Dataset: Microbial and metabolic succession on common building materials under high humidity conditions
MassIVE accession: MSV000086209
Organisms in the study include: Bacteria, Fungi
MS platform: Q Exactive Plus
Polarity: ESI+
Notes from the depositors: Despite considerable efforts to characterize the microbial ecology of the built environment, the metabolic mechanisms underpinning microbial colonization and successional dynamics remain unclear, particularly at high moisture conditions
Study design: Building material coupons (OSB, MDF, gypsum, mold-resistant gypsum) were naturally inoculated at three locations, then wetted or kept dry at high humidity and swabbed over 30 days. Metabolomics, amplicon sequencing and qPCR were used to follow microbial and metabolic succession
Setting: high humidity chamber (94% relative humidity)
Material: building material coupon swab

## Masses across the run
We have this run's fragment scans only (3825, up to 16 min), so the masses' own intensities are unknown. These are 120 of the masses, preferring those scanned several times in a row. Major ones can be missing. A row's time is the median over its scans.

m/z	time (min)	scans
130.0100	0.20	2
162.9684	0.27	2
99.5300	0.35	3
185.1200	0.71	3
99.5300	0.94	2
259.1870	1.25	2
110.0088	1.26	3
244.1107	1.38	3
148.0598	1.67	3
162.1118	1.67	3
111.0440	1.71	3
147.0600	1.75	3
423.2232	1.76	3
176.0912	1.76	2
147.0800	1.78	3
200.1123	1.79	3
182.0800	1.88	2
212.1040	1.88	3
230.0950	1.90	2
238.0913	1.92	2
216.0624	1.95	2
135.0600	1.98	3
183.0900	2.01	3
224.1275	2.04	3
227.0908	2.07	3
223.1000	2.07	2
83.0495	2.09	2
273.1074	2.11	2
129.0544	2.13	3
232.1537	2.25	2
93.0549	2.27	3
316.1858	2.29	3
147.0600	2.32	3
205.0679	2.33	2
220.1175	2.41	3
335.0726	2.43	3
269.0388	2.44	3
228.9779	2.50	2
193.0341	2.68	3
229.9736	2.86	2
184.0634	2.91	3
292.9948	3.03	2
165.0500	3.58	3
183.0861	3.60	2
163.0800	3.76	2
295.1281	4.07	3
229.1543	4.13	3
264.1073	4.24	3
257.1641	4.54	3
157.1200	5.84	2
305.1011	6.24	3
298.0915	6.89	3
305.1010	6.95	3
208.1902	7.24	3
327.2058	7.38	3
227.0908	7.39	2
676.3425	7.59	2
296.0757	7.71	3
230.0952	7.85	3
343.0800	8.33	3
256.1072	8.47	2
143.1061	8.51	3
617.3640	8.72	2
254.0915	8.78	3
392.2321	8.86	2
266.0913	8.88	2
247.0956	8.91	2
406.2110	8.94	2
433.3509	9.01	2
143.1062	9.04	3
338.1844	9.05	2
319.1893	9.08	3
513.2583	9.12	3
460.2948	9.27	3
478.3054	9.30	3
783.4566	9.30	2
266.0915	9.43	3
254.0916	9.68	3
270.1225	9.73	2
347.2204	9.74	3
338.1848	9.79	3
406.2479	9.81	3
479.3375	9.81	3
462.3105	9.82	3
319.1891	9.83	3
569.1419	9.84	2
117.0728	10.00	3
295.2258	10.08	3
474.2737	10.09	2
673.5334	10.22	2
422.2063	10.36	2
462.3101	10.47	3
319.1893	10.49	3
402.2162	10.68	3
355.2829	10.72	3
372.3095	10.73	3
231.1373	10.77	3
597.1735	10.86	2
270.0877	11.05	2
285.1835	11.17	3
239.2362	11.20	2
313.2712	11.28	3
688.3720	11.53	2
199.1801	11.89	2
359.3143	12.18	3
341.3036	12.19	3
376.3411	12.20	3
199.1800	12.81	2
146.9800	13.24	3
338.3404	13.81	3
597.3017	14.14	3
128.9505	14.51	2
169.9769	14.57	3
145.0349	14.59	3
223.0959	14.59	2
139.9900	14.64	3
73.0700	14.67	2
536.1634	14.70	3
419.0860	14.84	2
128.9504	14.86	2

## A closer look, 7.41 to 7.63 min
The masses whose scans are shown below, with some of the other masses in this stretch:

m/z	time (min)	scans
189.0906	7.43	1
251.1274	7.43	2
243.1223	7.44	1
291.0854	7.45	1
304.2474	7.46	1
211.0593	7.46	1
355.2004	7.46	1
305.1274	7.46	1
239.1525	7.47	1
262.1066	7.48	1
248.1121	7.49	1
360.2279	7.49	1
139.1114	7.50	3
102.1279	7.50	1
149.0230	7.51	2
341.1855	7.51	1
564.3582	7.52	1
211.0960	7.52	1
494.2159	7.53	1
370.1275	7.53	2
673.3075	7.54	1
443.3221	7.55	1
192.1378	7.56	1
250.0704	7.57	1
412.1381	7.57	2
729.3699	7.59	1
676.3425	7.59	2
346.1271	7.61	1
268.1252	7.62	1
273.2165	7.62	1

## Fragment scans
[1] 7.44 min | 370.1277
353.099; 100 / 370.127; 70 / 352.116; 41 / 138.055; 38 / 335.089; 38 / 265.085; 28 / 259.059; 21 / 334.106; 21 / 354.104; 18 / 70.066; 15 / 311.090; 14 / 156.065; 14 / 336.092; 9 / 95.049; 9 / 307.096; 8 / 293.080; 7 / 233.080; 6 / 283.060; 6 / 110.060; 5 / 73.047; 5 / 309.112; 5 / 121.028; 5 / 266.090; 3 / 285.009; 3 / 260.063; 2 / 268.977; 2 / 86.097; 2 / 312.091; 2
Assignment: Tentative composition C20H20NO6+.

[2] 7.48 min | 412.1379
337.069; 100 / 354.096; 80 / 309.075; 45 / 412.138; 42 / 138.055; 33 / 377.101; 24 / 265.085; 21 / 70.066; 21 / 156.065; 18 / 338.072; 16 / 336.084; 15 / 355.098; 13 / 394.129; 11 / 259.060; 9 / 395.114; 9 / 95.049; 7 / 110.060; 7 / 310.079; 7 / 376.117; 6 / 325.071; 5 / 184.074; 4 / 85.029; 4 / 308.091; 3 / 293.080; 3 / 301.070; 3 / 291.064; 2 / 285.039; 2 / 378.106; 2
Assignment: Tentative composition C22H22NO7+. (p = 0.62).
Peaks: 70.066: C4H8N+ | 85.029: C4H5O2+ | 95.049: C6H7O+ | 110.060: C6H8NO+ | 138.055: C7H8NO2+ | 156.065: C7H10NO3+ | 259.060: C14H11O5+ loss of C8H11NO2 | 265.085: C17H13O3+ loss of C5H9NO4 | 309.075: C18H13O5+ loss of C4H9NO2 | 325.071: C18H13O6+ loss of C4H9NO | 354.096: C19H16NO6+ loss of C3H6O | 376.117: C22H18NO5+ loss of 2 H2O | 377.101: C22H17O6+ loss of H2O + NH3 | 394.129: C22H20NO6+ loss of H2O | 395.114: C22H19O7+ loss of NH3 | 412.138: precursor

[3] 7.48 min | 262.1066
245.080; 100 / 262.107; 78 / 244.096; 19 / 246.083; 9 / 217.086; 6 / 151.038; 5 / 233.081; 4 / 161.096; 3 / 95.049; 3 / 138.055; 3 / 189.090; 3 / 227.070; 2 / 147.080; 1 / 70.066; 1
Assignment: Composition C14H16NO4+; not identified further. (p = 0.99). Likely class: Coumarins and derivatives.
Peaks: 151.038: C8H7O3+ loss of C6H9NO | 217.086: C13H13O3+ loss of CH3NO | 233.081: C13H13O4+ loss of CH3N | 244.096: C14H14NO3+ loss of H2O | 245.080: C14H13O4+ loss of NH3 | 262.107: precursor

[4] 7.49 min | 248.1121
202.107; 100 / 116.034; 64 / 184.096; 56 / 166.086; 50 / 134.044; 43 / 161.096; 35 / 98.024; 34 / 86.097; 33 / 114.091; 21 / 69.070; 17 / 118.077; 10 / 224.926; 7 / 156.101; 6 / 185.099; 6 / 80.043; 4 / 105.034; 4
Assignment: C10H18NO6+; most likely C10H17NO6 as [M+H]+. No structure assigned. (p = 0.96).
Peaks: 69.070: C5H9+ loss of C5H9NO6 | 86.097: C5H12N+ loss of C5H6O6 | 98.024: C4H4NO2+ loss of C6H14O4 | 114.091: C6H12NO+ loss of C4H6O5 | 116.034: C4H6NO3+ loss of C6H12O3 | 118.077: C9H10+• | 134.044: C4H8NO4+ loss of C6H10O2 | 156.101: C8H14NO2+ loss of C2H4O4 | 166.086: C9H12NO2+ | 184.096: C9H14NO3+ loss of CH2O2 + H2O | 202.107: C9H16NO4+ loss of CH2O2
Candidates for C10H17NO6 [M+H]+, with the chance of each: CCC(C)C(NC(=O)C(O)CC(=O)O)C(=O)O (in silico), p=16% | CCC(C)C(NC(=O)CC(O)C(=O)O)C(=O)O, p=5% | other, p=79%

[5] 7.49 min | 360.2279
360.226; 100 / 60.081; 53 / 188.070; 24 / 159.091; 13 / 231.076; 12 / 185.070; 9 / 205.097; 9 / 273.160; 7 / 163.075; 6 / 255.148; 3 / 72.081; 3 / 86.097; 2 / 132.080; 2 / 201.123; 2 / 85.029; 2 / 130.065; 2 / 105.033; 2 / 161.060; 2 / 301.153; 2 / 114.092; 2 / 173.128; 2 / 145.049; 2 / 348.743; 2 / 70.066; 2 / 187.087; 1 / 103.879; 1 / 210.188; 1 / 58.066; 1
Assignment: C20H30N3O3+; most likely C20H30N3O3 as [M]+. No structure assigned. (p = 0.72). Likely class: Carboxylic acids and derivatives.
Peaks: 60.081: C3H10N+ | 72.081: C4H10N+ | 85.029: C4H5O2+ | 86.097: C5H12N+ | 130.065: C9H8N+ | 132.080: C9H10N+ | 159.091: C10H11N2+ | 163.075: C10H11O2+ loss of C10H19N3O | 185.070: C11H9N2O+ loss of C9H21NO2 | 188.070: C11H10NO2+ loss of C9H20N2O | 201.123: C9H17N2O3+ loss of C11H13N | 205.097: C11H13N2O2+ loss of C9H17NO | 231.076: C12H11N2O3+ loss of C8H19N | 273.160: C16H21N2O2+ loss of C4H9NO | 360.226: precursor

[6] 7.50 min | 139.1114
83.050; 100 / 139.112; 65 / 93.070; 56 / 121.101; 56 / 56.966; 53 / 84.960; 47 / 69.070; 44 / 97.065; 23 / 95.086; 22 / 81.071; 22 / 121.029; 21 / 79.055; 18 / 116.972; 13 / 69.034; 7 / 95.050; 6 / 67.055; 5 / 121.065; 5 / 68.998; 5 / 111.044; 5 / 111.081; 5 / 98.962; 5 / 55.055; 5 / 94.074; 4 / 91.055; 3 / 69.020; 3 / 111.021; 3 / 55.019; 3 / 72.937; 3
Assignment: Composition C9H15O+; not identified further. (p = 1.00).
Peaks: 55.055: C4H7+ loss of C5H8O | 67.055: C5H7+ loss of C4H8O | 69.034: C4H5O+ loss of C5H10 | 69.070: C5H9+ loss of C4H6O | 79.055: C6H7+ loss of C3H8O | 81.071: C6H9+ loss of C3H6O | 83.050: C5H7O+ loss of C4H8 | 93.070: C7H9+ loss of C2H6O | 95.050: C6H7O+ loss of C3H8 | 95.086: C7H11+ loss of C2H4O | 97.065: C6H9O+ loss of C3H6 | 111.081: C7H11O+ loss of C2H4 | 121.101: C9H13+ loss of H2O | 139.112: precursor

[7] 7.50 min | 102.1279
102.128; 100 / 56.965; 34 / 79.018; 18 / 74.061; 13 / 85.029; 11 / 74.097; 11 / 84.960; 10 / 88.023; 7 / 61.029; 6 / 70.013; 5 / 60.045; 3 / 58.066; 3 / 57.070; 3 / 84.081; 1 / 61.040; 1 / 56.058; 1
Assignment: Tentative composition C6H16N+.

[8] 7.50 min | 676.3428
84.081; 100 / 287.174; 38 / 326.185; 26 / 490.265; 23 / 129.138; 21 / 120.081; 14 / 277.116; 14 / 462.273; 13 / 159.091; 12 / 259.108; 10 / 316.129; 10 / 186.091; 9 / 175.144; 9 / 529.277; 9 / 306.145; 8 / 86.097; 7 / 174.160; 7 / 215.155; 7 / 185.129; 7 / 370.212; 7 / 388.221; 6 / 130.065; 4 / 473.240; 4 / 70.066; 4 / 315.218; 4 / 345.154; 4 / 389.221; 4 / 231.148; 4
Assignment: Tentative composition C35H46N7O7+. (p = 0.51).
Peaks: 70.066: C4H8N+ | 84.081: C5H10N+ | 86.097: C5H12N+ | 120.081: C8H10N+ | 129.138: C7H17N2+ | 130.065: C9H8N+ | 159.091: C10H11N2+ | 174.160: C8H20N3O+ | 175.144: C8H19N2O2+ | 185.129: C9H17N2O2+ | 186.091: C12H12NO+ | 215.155: C14H19N2+ | 259.108: C14H15N2O3+ | 287.174: C17H23N2O2+ | 306.145: C15H20N3O4+ | 316.129: C16H18N3O4+ | 370.212: C21H28N3O3+ | 473.240: C24H33N4O6+ | 490.265: C24H36N5O6+ loss of C11H10N2O | 529.277: C26H37N6O6+ loss of C9H9NO

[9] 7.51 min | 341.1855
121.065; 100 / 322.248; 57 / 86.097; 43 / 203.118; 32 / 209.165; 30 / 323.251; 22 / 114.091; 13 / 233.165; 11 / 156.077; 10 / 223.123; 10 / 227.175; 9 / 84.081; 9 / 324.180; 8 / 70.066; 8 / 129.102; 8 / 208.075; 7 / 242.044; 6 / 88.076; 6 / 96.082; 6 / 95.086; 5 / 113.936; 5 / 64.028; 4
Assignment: Tentative composition C20H25N2O3+. (p = 0.65).
Peaks: 70.066: C4H8N+ | 84.081: C5H10N+ | 86.097: C5H12N+ | 88.076: C4H10NO+ | 95.086: C7H11+ | 114.091: C6H12NO+ | 121.065: C8H9O+ | 129.102: C6H13N2O+ | 203.118: C12H15N2O+ loss of C8H10O2 | 208.075: C14H10NO+ loss of C6H15NO2 | 209.165: C12H21N2O+ loss of C8H4O2 | 223.123: C15H15N2+ loss of C5H10O3 | 233.165: C14H21N2O+ loss of C6H4O2

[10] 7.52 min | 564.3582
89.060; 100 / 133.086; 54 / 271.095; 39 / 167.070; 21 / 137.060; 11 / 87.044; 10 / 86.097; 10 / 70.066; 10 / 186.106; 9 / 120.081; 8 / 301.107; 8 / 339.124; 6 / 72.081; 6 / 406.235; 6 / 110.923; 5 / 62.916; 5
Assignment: [M+NH4]+ of C24H50O13; best candidate, uncertain: dodecaethylene glycol, OCCOCCOCCOCCOCCOCCOCCOCCOCCOCCOCCOCCO. (p = 0.66). Likely class: Organooxygen compounds.
Peaks: 87.044: C4H7O2+ | 89.060: C4H9O2+ | 133.086: C6H13O3+ | 137.060: C8H9O2+ | 167.070: C9H11O3+ | 271.095: C16H15O4+
Candidates for C24H50O13 [M+NH4]+, with the chance of each: dodecaethylene glycol, OCCOCCOCCOCCOCCOCCOCCOCCOCCOCCOCCOCCO, p=66% | OCCOCCOCCOCCOCCOCCCCOCCOCCOCCOCCOCCOO, p=4% | other, p=30%

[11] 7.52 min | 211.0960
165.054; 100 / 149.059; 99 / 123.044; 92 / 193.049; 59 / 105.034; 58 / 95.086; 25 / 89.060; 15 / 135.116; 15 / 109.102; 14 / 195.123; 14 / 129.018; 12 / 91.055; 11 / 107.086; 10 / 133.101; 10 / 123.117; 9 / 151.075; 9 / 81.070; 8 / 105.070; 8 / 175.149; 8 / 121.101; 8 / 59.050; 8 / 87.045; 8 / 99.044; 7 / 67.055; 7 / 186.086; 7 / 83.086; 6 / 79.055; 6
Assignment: C11H15O4+; most likely C11H14O4 as [M+H]+. No structure assigned. (p = 0.98).
Peaks: 59.050: C3H7O+ loss of C8H8O3 | 67.055: C5H7+ loss of C6H8O4 | 79.055: C6H7+ loss of C5H8O4 | 81.070: C6H9+ loss of C5H6O4 | 83.086: C6H11+ loss of C5H4O4 | 87.045: C4H7O2+ loss of C7H8O2 | 89.060: C4H9O2+ loss of C7H6O2 | 91.055: C7H7+ loss of C4H8O4 | 95.086: C7H11+ loss of C4H4O4 | 99.044: C5H7O2+ loss of C6H8O2 | 105.034: C7H5O+ loss of C4H10O3 | 105.070: C8H9+ loss of C3H6O4 | 107.086: C8H11+ loss of C3H4O4 | 109.102: C8H13+ loss of C3H2O4 | 121.101: C9H13+ loss of C2H2O4 | 123.044: C7H7O2+ loss of C4H8O2 | 123.117: C9H15+ loss of C2O4 | 129.018: C5H5O4+ loss of C6H10 | 133.101: C10H13+ loss of CH2O4 | 149.059: C9H9O2+ loss of C2H6O2 | 151.075: C9H11O2+ loss of C2H4O2 | 165.054: C9H9O3+ loss of C2H6O

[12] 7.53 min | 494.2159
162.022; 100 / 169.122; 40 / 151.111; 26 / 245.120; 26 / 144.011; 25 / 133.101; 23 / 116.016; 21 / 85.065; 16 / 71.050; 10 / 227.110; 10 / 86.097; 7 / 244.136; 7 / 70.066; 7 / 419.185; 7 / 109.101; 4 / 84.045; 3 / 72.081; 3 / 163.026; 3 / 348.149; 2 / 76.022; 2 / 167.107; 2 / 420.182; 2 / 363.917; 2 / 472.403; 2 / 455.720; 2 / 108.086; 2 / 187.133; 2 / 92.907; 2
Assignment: C20H36N3O9S+; most likely C20H35N3O9S as [M+H]+. No structure assigned. (p = 0.90).
Peaks: 70.066: C4H8N+ | 71.050: C4H7O+ | 85.065: C5H9O+ | 86.097: C5H12N+ | 116.016: C4H6NOS+ | 133.101: C10H13+ | 144.011: C5H6NO2S+ | 151.111: C10H15O+ | 162.022: C5H8NO3S+ | 169.122: C10H17O2+ | 227.110: C12H19O2S+ | 244.136: C12H22NO2S+ | 245.120: C12H21O3S+ | 419.185: C18H31N2O7S+ loss of C2H5NO2
Candidates for C20H35N3O9S [M+H]+, with the chance of each: NC(CCC(=O)NC(CSC(CCCCCCCO)CC(=O)O)C(=O)NCC(=O)O)C(=O)O (in silico), p=18% | other, p=82%

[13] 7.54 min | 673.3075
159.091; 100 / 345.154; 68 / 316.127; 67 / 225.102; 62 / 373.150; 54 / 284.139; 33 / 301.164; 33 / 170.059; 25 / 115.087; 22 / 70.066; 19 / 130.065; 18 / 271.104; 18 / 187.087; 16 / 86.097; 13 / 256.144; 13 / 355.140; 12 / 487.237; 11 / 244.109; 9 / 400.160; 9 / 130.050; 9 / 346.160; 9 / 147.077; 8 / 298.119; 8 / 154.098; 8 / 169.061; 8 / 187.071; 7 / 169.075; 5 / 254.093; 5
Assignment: C34H41N8O7+; most likely C34H40N8O7 as [M+H]+. No structure assigned. (p = 0.74).
Peaks: 70.066: C4H8N+ | 86.097: C5H12N+ | 115.087: C5H11N2O+ | 130.050: C5H8NO3+ | 130.065: C9H8N+ | 147.077: C5H11N2O3+ | 154.098: C7H12N3O+ | 159.091: C10H11N2+ | 169.061: C7H9N2O3+ | 169.075: C11H9N2+ | 187.071: C7H11N2O4+ | 187.087: C11H11N2O+ | 225.102: C14H13N2O+ | 254.093: C14H12N3O2+ | 256.144: C15H18N3O+ | 284.139: C16H18N3O2+ | 298.119: C16H16N3O3+ | 301.164: C15H25O6+ | 373.150: C18H21N4O5+

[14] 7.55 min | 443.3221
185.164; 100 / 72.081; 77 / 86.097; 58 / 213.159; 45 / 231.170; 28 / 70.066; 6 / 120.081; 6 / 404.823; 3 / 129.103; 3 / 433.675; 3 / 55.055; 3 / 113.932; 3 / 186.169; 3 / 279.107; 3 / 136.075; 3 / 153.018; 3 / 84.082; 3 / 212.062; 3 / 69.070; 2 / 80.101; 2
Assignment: C22H43N4O5+; most likely C22H42N4O5 as [M+H]+. No structure assigned. (p = 0.98). Likely class: Polypeptides.
Peaks: 70.066: C4H8N+ | 72.081: C4H10N+ | 86.097: C5H12N+ | 120.081: C8H10N+ | 185.164: C10H21N2O+ | 213.159: C11H21N2O2+ | 231.170: C11H23N2O3+
Candidates for C22H42N4O5 [M+H]+, with the chance of each: CC(C)CC(NC(=O)C(NC(=O)C(CC(C)C)NC(=O)C(N)C(C)C)C(C)C)C(=O)O, p=11% | other, p=89%

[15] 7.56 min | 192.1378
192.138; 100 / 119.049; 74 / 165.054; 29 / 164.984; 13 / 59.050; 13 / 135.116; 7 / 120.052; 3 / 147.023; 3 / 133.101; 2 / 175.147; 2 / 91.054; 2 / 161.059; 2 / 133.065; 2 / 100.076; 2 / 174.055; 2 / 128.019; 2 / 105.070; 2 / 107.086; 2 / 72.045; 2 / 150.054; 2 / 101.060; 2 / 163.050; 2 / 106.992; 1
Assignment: Composition C12H18NO+; not identified further. (p = 1.00). Likely class: Benzene and substituted derivatives.
Peaks: 59.050: C3H7O+ loss of C9H11N | 119.049: C8H7O+ loss of C4H11N | 135.116: C10H15+ loss of C2H3NO | 192.138: precursor

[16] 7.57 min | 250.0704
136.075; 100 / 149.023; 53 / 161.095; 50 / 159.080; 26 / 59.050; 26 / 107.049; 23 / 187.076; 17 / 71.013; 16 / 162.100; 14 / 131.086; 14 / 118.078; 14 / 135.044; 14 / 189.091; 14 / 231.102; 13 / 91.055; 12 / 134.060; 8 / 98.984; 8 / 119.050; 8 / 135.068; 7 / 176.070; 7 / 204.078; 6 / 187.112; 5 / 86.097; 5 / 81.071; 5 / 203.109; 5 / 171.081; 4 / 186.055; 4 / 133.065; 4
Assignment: Tentative composition C12H12NO5+. (p = 0.63).
Peaks: 59.050: C3H7O+ loss of C9H5NO4 | 71.013: C3H3O2+ loss of C9H9NO3 | 81.071: C6H9+ loss of C6H3NO5 | 91.055: C7H7+ loss of C5H5NO5 | 107.049: C7H7O+ loss of C5H5NO4 | 118.078: C9H10+• | 119.050: C8H7O+ loss of C4H5NO4 | 131.086: C10H11+ loss of C2HNO5 | 133.065: C9H9O+ loss of C3H3NO4 | 134.060: C8H8NO+ loss of C4H4O4 | 135.044: C8H7O2+ loss of C4H5NO3 | 136.075: C8H10NO+ loss of C4H2O4 | 149.023: C8H5O3+ loss of C4H7NO2 | 159.080: C11H11O+ loss of CHNO4 | 176.070: C10H10NO2+ loss of C2H2O3 | 186.055: C11H8NO2+ loss of CH2O2 + H2O

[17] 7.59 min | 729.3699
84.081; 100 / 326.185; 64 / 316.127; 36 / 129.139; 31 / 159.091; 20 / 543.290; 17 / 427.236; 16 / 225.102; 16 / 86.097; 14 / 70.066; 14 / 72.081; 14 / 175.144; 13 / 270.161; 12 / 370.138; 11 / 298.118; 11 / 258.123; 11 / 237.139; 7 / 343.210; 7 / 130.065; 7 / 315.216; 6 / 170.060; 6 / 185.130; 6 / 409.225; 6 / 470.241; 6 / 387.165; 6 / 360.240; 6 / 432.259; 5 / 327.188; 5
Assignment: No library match. No confident formula. Low-mass fragments fit 159.091 C10H11N2+, 130.065 C9H8N+, 129.139 C7H17N2+, 86.097 C5H12N+, 84.081 C5H10N+, 72.081 C4H10N+, 70.066 C4H8N+. Commonly read as 159.091 (tryptophan immonium), 84.081 (lysine or pipecolate immonium), though other structures fit.

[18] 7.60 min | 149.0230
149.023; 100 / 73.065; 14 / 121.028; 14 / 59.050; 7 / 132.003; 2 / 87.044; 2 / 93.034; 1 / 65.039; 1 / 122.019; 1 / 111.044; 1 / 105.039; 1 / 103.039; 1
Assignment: Composition C8H5O3+; not identified further. This scan alone may not settle the call.

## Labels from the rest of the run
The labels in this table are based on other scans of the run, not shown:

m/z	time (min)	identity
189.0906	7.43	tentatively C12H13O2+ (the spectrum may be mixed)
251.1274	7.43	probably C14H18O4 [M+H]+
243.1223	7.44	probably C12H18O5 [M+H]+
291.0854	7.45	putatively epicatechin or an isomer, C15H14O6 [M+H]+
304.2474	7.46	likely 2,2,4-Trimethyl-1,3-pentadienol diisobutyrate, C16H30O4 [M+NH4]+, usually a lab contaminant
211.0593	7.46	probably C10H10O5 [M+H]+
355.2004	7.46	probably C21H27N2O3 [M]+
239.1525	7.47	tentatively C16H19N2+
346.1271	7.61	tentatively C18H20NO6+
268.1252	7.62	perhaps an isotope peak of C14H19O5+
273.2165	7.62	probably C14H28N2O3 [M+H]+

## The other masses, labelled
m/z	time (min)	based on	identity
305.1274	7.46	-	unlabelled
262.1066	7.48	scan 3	C14H16NO4+
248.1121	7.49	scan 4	probably C10H17NO6 [M+H]+
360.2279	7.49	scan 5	probably C20H30N3O3 [M]+
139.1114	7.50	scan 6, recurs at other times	C9H15O+ (perhaps background, or a peak's tail)
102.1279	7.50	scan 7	tentatively C6H16N+
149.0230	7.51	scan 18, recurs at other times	probably C8H5O3+ (perhaps background, or a peak's tail)
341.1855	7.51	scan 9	tentatively C20H25N2O3+
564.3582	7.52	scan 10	tentatively dodecaethylene glycol, C24H50O13 [M+NH4]+, usually a lab contaminant
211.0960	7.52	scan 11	probably C11H14O4 [M+H]+
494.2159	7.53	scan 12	probably C20H35N3O9S [M+H]+
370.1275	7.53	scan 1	tentatively C20H20NO6+
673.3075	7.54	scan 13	probably C34H40N8O7 [M+H]+
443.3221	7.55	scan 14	probably C22H42N4O5 [M+H]+
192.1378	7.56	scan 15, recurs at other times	C12H18NO+ (perhaps background, or a peak's tail)
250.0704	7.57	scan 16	tentatively C12H12NO5+
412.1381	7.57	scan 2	tentatively C22H22NO7+
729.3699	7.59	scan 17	unlabelled
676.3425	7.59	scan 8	tentatively C35H46N7O7+